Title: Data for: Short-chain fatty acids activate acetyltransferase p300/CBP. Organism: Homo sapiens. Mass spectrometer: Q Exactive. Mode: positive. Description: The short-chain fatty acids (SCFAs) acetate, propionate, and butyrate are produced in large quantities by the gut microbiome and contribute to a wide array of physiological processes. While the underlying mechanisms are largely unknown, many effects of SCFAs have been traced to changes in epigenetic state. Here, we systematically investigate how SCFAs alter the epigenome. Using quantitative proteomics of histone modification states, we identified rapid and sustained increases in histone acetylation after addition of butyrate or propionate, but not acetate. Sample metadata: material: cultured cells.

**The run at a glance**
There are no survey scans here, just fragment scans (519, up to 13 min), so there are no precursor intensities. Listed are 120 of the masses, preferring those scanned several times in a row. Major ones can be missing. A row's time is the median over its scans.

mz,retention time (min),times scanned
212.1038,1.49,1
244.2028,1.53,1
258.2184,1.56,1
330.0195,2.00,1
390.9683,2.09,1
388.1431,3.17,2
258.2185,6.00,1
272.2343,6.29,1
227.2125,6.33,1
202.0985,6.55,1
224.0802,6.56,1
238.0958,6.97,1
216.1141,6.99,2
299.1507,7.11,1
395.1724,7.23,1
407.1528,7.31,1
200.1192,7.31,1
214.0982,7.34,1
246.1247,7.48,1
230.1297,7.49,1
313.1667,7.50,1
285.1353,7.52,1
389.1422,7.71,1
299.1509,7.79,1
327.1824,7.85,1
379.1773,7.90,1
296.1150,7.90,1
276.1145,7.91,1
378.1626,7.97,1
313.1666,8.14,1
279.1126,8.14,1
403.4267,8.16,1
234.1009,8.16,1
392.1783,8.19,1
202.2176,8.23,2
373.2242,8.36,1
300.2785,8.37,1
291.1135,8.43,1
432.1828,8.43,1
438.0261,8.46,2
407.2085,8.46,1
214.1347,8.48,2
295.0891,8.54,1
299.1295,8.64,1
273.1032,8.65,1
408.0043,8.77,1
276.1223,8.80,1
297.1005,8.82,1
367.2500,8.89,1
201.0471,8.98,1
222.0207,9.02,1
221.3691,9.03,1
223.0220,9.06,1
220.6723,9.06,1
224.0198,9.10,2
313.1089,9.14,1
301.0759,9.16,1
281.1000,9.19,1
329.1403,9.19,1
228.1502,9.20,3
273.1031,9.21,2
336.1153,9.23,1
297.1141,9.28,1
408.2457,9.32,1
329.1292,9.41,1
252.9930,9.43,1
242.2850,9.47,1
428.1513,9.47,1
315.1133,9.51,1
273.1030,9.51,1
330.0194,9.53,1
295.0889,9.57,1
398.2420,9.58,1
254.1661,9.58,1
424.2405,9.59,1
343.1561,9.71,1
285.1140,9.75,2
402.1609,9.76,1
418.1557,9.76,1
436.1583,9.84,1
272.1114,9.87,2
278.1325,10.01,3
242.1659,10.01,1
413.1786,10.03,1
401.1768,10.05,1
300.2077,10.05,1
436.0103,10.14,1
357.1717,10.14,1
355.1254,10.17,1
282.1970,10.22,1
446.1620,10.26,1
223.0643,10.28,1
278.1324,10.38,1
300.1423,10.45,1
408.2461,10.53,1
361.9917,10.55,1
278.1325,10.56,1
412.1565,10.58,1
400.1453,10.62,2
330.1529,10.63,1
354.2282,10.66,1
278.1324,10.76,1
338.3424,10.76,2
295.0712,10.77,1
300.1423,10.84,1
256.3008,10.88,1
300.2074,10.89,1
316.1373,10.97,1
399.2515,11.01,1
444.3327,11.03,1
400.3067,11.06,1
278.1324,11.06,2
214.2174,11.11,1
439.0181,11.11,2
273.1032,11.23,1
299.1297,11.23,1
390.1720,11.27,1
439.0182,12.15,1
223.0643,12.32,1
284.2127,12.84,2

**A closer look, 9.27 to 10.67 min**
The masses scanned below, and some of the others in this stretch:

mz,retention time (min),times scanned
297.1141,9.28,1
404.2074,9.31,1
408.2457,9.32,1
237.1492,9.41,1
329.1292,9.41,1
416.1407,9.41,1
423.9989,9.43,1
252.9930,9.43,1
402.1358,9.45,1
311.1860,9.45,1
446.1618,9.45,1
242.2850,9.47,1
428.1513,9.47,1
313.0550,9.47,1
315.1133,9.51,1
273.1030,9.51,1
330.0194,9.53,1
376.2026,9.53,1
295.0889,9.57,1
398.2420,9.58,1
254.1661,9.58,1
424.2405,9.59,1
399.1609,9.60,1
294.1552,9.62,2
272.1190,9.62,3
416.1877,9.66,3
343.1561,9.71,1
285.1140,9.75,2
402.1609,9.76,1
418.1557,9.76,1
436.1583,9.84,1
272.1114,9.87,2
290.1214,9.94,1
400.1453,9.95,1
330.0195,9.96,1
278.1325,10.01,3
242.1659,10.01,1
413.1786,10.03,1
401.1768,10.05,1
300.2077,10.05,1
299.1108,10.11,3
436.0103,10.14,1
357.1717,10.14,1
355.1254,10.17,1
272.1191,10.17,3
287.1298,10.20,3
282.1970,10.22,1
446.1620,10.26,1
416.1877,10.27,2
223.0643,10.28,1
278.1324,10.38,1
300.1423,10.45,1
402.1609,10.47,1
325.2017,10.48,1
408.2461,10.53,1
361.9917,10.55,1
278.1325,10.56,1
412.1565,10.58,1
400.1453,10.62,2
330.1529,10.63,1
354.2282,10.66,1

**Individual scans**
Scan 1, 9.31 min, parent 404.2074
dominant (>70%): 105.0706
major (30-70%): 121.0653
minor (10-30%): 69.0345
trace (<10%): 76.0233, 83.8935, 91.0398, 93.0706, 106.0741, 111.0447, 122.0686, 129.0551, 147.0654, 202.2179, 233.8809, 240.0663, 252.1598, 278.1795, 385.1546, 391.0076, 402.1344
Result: C22H30NO6+; most likely C22H26O6 as [M+NH4]+. No structure assigned. (p = 0.95).
Assigned peaks: 69.0345: C4H5O+ | 105.0706: C8H9+ | 111.0447: C6H7O2+ | 121.0653: C8H9O+ | 129.0551: C6H9O3+
Ranked candidates for C22H26O6 [M+NH4]+: Cc1ccc(C2OC3COC(c4ccc(C)cc4)OC3C(C(O)CO)O2)cc1 0.47 | Cc1ccc(C2OCC(C(O)C(O)C3COC(c4ccc(C)cc4)O3)O2)cc1 0.09 | Cc1ccccc1C1OC2COC(c3ccccc3C)OC2C(C(O)CO)O1 0.04 | Cc1ccc(C2OCC(C3OC(c4ccc(C)cc4)OC3C(O)CO)O2)cc1 0.03 | something else 0.37

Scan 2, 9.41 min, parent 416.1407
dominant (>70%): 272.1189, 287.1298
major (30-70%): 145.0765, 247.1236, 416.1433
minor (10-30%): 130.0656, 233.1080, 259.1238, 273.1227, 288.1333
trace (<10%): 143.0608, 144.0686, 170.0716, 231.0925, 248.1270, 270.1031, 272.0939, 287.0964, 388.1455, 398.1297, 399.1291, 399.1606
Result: Ion C17H16F2N9O2+; neutral C17H15F2N9O2, RDBE 14; structure open.
Assigned peaks: 130.0656: C9H8N+ | 145.0765: C9H9N2+ | 287.1298: C13H14FN7+• | 388.1455: C16H16F2N9O+ (loss of CO) | 398.1297: C17H14F2N9O+ (loss of H2O) | 416.1433: C17H16F2N9O2+ (precursor)

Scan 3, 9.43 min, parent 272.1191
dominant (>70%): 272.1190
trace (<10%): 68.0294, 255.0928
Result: C18H14N3+; most likely C18H13N3 as [M+H]+. No structure assigned. (p = 0.86).
Assigned peaks: 255.0928: C18H11N2+ (loss of NH3) | 272.1190: C18H14N3+ (precursor)

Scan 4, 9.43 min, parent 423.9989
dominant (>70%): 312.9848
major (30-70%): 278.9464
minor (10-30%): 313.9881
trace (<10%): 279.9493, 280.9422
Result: Likely inorganic or metal-containing ion. (p = 0.80)

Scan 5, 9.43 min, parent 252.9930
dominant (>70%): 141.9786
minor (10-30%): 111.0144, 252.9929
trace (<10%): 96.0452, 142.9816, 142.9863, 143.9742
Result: Tentatively 2-(pyridin-2-yltrisulfanyl)pyridine, c1ccc(SSSc2ccccn2)nc1 (C10H8N2S3, [M+H]+). (p = 0.52). Class: Pyridines and derivatives.
Assigned peaks: 111.0144: C5H5NS+• | 141.9786: C5H4NS2+ | 252.9929: C10H9N2S3+ (precursor)
Ranked candidates for C10H8N2S3 [M+H]+: 2-(pyridin-2-yltrisulfanyl)pyridine, c1ccc(SSSc2ccccn2)nc1 0.52 | 3-(pyridin-3-yltrisulfanyl)pyridine, c1cncc(SSSc2cccnc2)c1 0.04 | 4-(pyridin-4-yltrisulfanyl)pyridine, c1cc(SSSc2ccncc2)ccn1 0.03 | something else 0.41

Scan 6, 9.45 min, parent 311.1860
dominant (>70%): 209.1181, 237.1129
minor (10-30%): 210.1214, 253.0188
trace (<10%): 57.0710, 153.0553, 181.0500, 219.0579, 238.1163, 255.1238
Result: C17H27O5+; most likely C17H26O5 as [M+H]+. No structure assigned. (p = 0.81).
Assigned peaks: 57.0710: C4H9+ | 153.0553: C8H9O3+ | 181.0500: C9H9O4+ | 209.1181: C12H17O3+ | 237.1129: C13H17O4+ (loss of C4H10O) | 255.1238: C13H19O5+ (loss of C4H8)

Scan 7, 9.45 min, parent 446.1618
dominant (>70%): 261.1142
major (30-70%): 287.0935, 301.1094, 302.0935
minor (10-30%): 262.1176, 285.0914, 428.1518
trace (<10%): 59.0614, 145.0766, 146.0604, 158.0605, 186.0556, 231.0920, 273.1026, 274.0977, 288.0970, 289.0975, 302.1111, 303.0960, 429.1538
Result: Losses from the precursor: H2O to 428.1518. Fragments with one fitting formula: 146.0604 C9H8NO+, 145.0766 C9H9N2+. Candidate ion formulas, none certain: C19H24N7O4S+ 0.09. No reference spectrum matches.

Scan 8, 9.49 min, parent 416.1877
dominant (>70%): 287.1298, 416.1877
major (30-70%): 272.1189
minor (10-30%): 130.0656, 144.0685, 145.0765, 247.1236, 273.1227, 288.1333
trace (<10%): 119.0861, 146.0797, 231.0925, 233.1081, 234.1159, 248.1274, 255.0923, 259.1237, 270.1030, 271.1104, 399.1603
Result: Fragments with one fitting formula: 145.0765 C9H9N2+, 130.0656 C9H8N+. Often a marker: 130.0656 (indole methylene); isomers are possible. No confident formula. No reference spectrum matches.

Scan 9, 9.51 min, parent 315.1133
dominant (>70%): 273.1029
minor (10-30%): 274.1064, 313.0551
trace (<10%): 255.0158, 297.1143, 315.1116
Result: Losses from the precursor: C2H2O to 273.1029. Candidate ion formulas, none certain: C11H25O6P2+ 0.17. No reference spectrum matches.

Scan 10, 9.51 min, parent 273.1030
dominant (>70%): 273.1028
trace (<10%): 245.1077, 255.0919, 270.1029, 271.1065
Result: Best ion formula, uncertain: C18H13N2O+. (p = 0.68).
Assigned peaks: 245.1077: C17H13N2+ (loss of CO) | 255.0919: C18H11N2+ (loss of H2O) | 273.1028: C18H13N2O+ (precursor)
Ranked candidates for C18H12N2O [M+H]+: 11,12-dihydroindolo[2,3-a]carbazol-5-ol, Oc1cc2c3ccccc3[nH]c2c2[nH]c3ccccc3c12 0.12 | 5,7-dihydroindolo[2,3-b]carbazol-6-ol, Oc1c2[nH]c3ccccc3c2cc2c1[nH]c1ccccc12 0.12 | O=C1C2=C3Nc4ccccc4C3C=CN2c2ccccc21 0.06 | 9-(4-hydroxyphenyl)-2,7-phenanthroline, Oc1ccc(-c2cnc3ccc4ccncc4c3c2)cc1 0.05 | something else 0.65

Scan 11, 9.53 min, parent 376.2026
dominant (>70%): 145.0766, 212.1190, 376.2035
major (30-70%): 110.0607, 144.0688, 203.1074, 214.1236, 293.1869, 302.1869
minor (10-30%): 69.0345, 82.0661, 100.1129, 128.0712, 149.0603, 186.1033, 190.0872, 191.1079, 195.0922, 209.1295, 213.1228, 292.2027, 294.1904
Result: Fragments with one fitting formula: 145.0766 C9H9N2+, 128.0712 C6H10NO2+, 110.0607 C6H8NO+, 100.1129 C6H14N+. Candidate ion formulas, none certain: C23H26N3O2+ 0.33. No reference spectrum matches.

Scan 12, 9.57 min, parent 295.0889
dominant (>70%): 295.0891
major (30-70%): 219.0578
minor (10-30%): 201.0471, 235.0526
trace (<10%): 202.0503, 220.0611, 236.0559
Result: [M+H]+ of C18H15O2P, probably O=P(Oc1ccccc1)(c1ccccc1)c1ccccc1. (p = 0.74). Class: Benzene and substituted derivatives.
Assigned peaks: 219.0578: C12H12O2P+ (loss of C6H4) | 295.0891: C18H16O2P+ (precursor)
Ranked candidates for C18H15O2P [M+H]+: O=P(Oc1ccccc1)(c1ccccc1)c1ccccc1 0.74 | something else 0.26

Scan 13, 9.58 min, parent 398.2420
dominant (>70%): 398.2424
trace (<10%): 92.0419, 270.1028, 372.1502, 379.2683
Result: Best ion formula, uncertain: C21H33N3NaO3+. Another ion of the same compound would help confirm this.

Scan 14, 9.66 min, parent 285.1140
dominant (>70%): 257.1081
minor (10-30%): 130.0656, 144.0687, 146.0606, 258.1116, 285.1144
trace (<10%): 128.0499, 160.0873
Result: Best ion formula, uncertain: C18H13N4+.

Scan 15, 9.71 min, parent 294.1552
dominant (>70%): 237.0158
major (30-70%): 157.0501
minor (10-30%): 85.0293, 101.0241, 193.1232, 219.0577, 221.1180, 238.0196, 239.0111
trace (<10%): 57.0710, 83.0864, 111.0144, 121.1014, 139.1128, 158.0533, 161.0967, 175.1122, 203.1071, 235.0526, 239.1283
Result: Best ion formula, uncertain: C12H24NO7+. This scan alone may not settle the call. Some main peaks are unassigned, so the spectrum may be mixed.

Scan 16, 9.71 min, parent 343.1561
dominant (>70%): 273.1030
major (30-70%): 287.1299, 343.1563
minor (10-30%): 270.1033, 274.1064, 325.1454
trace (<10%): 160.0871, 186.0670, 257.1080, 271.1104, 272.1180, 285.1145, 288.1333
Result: Losses from the precursor: H2O to 325.1454. Candidate ion formulas, none certain: C21H19N4O+ 0.57. Top candidate: [M+H]+ of C21H18N4O. Assuming C21H19N4O+: assigned product ions: 325.1454 C21H17N4+, 287.1299 C18H15N4+, 285.1145 C18H13N4+, 273.1030 C18H13N2O+, 270.1033 C18H12N3+, 257.1080 C18H13N2+, 186.0670 C10H8N3O+, 160.0871 C9H10N3+. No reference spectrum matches.

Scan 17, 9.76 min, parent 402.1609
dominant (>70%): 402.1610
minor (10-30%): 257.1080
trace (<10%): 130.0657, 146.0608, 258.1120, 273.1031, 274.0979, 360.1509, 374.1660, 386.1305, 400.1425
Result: Losses from the precursor: C2H2O to 360.1509. Fragments with one fitting formula: 130.0657 C9H8N+. Often a marker: 130.0657 (indole methylene); isomers are possible. Candidate ion formulas, none certain: C27H20N3O+ 0.15. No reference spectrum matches.

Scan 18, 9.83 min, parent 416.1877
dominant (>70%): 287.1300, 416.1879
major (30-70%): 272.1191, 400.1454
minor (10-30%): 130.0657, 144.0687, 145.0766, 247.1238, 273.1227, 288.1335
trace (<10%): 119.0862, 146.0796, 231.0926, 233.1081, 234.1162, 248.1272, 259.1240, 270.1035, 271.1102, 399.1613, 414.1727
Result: Fragments with one fitting formula: 145.0766 C9H9N2+, 130.0657 C9H8N+, 119.0862 C9H11+. Often a marker: 130.0657 (indole methylene); isomers are possible. No confident formula. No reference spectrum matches.

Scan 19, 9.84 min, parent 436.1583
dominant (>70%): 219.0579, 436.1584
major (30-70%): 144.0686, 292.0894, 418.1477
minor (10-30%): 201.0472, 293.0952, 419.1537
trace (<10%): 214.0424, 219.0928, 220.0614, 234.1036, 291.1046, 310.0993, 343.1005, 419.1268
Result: C27H23N3OP+; most likely C27H22N3OP as [M+H]+. No structure assigned. (p = 0.78).
Assigned peaks: 201.0472: C12H10OP+ | 214.0424: C12H9NOP+ | 292.0894: C18H15NOP+ | 343.1005: C21H16N2OP+ (loss of C6H7N) | 436.1584: C27H23N3OP+ (precursor)
Ranked candidates for C27H22N3OP [M+H]+: O=P(c1ccccc1)(c1ccccc1)c1ccccc1NNc1ccc2ccccc2n1 (in silico) 0.09 | O=P(c1ccccc1)(c1ccccc1)N(Nc1ccc2ccccc2n1)c1ccccc1 (in silico) 0.03 | something else 0.88

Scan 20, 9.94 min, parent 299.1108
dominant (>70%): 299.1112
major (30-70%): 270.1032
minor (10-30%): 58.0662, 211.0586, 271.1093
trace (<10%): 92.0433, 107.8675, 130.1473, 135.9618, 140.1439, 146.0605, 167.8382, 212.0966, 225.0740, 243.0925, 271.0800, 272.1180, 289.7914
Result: Ion formula C12H20NaO7+; adduct and structure open.

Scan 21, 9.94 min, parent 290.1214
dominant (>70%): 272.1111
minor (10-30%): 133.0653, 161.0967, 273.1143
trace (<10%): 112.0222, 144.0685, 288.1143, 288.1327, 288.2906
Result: Best ion formula, uncertain: C16H20NO2S+. Another ion of the same compound would help confirm this. (p = 0.57).
Assigned peaks: 112.0222: C5H6NS+ | 133.0653: C9H9O+ | 161.0967: C11H13O+ | 272.1111: C16H18NOS+ (loss of H2O)

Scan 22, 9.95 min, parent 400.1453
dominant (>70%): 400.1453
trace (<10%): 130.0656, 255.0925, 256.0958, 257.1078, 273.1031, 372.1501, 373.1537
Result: Losses from the precursor: CO to 372.1501. Fragments with one fitting formula: 130.0656 C9H8N+. No confident formula. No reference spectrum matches.

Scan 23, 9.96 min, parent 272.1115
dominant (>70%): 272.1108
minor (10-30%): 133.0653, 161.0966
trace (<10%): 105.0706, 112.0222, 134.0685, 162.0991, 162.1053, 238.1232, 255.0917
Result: Best ion formula, uncertain: C16H18NOS+. (p = 0.85).
Assigned peaks: 105.0706: C8H9+ | 112.0222: C5H6NS+ | 133.0653: C9H9O+ | 161.0966: C11H13O+ | 162.1053: C11H14O+• | 238.1232: C16H16NO+ (loss of H2S) | 272.1108: C16H18NOS+ (precursor)

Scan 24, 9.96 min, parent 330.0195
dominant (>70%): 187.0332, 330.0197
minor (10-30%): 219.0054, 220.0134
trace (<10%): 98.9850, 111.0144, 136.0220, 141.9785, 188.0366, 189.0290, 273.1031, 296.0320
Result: Best ion formula, uncertain: C15H12N3S3+. (p = 0.66).
Assigned peaks: 187.0332: C10H7N2S+ | 219.0054: C10H7N2S2+ | 220.0134: C10H8N2S2+• | 296.0320: C15H10N3S2+ (loss of H2S) | 330.0197: C15H12N3S3+ (precursor)

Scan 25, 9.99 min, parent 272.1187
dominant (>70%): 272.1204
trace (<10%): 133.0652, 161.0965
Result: Ion formula C18H14N3+; adduct and structure open. This scan alone may not settle the call.

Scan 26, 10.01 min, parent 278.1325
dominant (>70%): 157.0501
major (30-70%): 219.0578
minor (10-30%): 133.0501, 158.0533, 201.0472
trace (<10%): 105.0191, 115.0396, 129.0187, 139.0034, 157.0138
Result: [M+H]+ of C12H20O7, probably Triethyl citrate, CCOC(=O)CC(O)(CC(=O)OCC)C(=O)OCC. (p = 0.85) Class: Carboxylic acids and derivatives. What was isolated is the M+1 isotope of that ion.

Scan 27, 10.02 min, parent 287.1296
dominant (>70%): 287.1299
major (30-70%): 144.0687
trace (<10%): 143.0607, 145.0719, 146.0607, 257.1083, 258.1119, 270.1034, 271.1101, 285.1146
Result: Best ion formula, uncertain: C18H15N4+. (p = 0.64).
Assigned peaks: 143.0607: C9H7N2+ | 144.0687: C9H8N2+• | 270.1034: C18H12N3+ (loss of NH3) | 287.1299: C18H15N4+ (precursor)

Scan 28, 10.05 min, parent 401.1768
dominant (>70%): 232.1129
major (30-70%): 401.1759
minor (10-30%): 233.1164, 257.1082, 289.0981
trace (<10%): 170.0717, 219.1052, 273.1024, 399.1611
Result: No confident formula. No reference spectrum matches.

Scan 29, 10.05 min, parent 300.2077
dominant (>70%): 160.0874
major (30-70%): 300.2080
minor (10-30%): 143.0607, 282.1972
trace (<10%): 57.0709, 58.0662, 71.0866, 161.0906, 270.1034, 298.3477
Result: Losses from the precursor: H2O to 282.1972. Candidate ion formulas, none certain: C18H26N3O+ 0.92. Top candidate: [M+H]+ of C18H25N3O. Assuming C18H26N3O+: fragments: 282.1972 C18H24N3+, 160.0874 C9H10N3+, 143.0607 C9H7N2+, 71.0866 C5H11+. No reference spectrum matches.

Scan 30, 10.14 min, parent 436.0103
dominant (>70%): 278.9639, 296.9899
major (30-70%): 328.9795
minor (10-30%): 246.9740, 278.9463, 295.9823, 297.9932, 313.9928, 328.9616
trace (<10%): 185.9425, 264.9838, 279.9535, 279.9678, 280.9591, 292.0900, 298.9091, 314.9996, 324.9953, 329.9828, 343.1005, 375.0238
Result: Likely inorganic or metal-containing ion. (p = 0.80)

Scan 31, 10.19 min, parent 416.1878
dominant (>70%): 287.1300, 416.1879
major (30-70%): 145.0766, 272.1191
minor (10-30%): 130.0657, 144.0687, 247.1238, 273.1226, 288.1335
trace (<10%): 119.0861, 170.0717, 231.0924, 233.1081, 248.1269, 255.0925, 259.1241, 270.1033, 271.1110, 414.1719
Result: Fragments with one fitting formula: 145.0766 C9H9N2+, 130.0657 C9H8N+, 119.0861 C9H11+. Often a marker: 130.0657 (indole methylene); isomers are possible. Candidate ion formulas, none certain: C27H22N5+ 0.15. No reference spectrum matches.

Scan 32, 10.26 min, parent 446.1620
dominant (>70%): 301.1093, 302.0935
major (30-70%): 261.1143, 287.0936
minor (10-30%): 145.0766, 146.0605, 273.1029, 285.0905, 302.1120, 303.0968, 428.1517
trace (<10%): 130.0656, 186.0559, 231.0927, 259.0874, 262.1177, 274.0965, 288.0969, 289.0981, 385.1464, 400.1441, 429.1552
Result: Losses from the precursor: H2O to 428.1517. Fragments with one fitting formula: 145.0766 C9H9N2+. Candidate ion formulas, none certain: C19H24N7O4S+ 0.28. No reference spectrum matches.

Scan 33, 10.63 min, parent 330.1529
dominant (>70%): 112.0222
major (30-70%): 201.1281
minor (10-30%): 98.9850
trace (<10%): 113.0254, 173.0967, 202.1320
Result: Candidate ion formulas, none certain: C19H24NO2S+ 0.73. Top candidate: [M+H]+ of C19H23NO2S. Assuming C19H24NO2S+: assigned ions: 201.1281 C14H17O+, 173.0967 C12H13O+, 112.0222 C5H6NS+. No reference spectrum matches.

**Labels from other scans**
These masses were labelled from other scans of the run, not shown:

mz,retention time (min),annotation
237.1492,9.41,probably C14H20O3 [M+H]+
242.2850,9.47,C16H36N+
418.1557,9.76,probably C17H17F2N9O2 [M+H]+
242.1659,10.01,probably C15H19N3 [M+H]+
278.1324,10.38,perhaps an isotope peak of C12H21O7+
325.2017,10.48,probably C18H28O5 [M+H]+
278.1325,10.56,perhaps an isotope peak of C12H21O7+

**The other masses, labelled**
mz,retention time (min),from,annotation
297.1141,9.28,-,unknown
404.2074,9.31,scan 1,probably C22H26O6 [M+NH4]+
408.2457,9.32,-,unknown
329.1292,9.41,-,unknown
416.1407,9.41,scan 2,C17H16F2N9O2+
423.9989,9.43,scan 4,probably an inorganic or metal-containing ion
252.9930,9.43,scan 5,"tentatively 2-(pyridin-2-yltrisulfanyl)pyridine, C10H8N2S3 [M+H]+"
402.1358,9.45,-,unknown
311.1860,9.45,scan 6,probably C17H26O5 [M+H]+
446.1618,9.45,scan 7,unknown
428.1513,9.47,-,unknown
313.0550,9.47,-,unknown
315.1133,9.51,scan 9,unknown
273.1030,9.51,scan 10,tentatively C18H13N2O+
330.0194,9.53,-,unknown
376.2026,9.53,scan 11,unknown
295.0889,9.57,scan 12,"likely O=P(Oc1ccccc1)(c1ccccc1)c1ccccc1, C18H15O2P [M+H]+, usually a lab contaminant"
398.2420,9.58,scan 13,tentatively C21H33N3NaO3+
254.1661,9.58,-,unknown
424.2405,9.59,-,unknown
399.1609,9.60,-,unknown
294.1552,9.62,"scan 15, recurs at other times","tentatively C12H24NO7+ (the spectrum may be mixed) (perhaps background, or a peak's tail)"
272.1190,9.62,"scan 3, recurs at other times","probably C18H13N3 [M+H]+ (perhaps background, or a peak's tail)"
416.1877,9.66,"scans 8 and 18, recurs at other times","unknown (perhaps background, or a peak's tail)"
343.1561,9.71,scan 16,unknown
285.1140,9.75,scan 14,tentatively C18H13N4+
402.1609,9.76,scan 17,unknown
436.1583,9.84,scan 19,probably C27H22N3OP [M+H]+
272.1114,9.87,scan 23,tentatively C16H18NOS+
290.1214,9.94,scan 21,tentatively C16H20NO2S+
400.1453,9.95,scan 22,unknown
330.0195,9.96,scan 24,tentatively C15H12N3S3+
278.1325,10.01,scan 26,perhaps an isotope peak of C12H21O7+
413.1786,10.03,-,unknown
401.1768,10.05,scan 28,unknown
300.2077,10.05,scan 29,unknown
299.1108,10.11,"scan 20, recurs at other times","probably C12H20NaO7+ (perhaps background, or a peak's tail)"
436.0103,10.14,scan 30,probably an inorganic or metal-containing ion
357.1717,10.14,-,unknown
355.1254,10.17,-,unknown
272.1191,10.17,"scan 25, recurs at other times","probably C18H14N3+ (perhaps background, or a peak's tail)"
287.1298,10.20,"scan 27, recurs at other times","tentatively C18H15N4+ (perhaps background, or a peak's tail)"
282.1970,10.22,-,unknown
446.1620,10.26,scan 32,unknown
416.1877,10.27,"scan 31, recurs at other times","unknown (perhaps background, or a peak's tail)"
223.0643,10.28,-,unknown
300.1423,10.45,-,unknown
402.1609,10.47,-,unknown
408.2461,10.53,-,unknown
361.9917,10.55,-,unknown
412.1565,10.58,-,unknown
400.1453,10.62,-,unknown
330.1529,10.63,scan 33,unknown
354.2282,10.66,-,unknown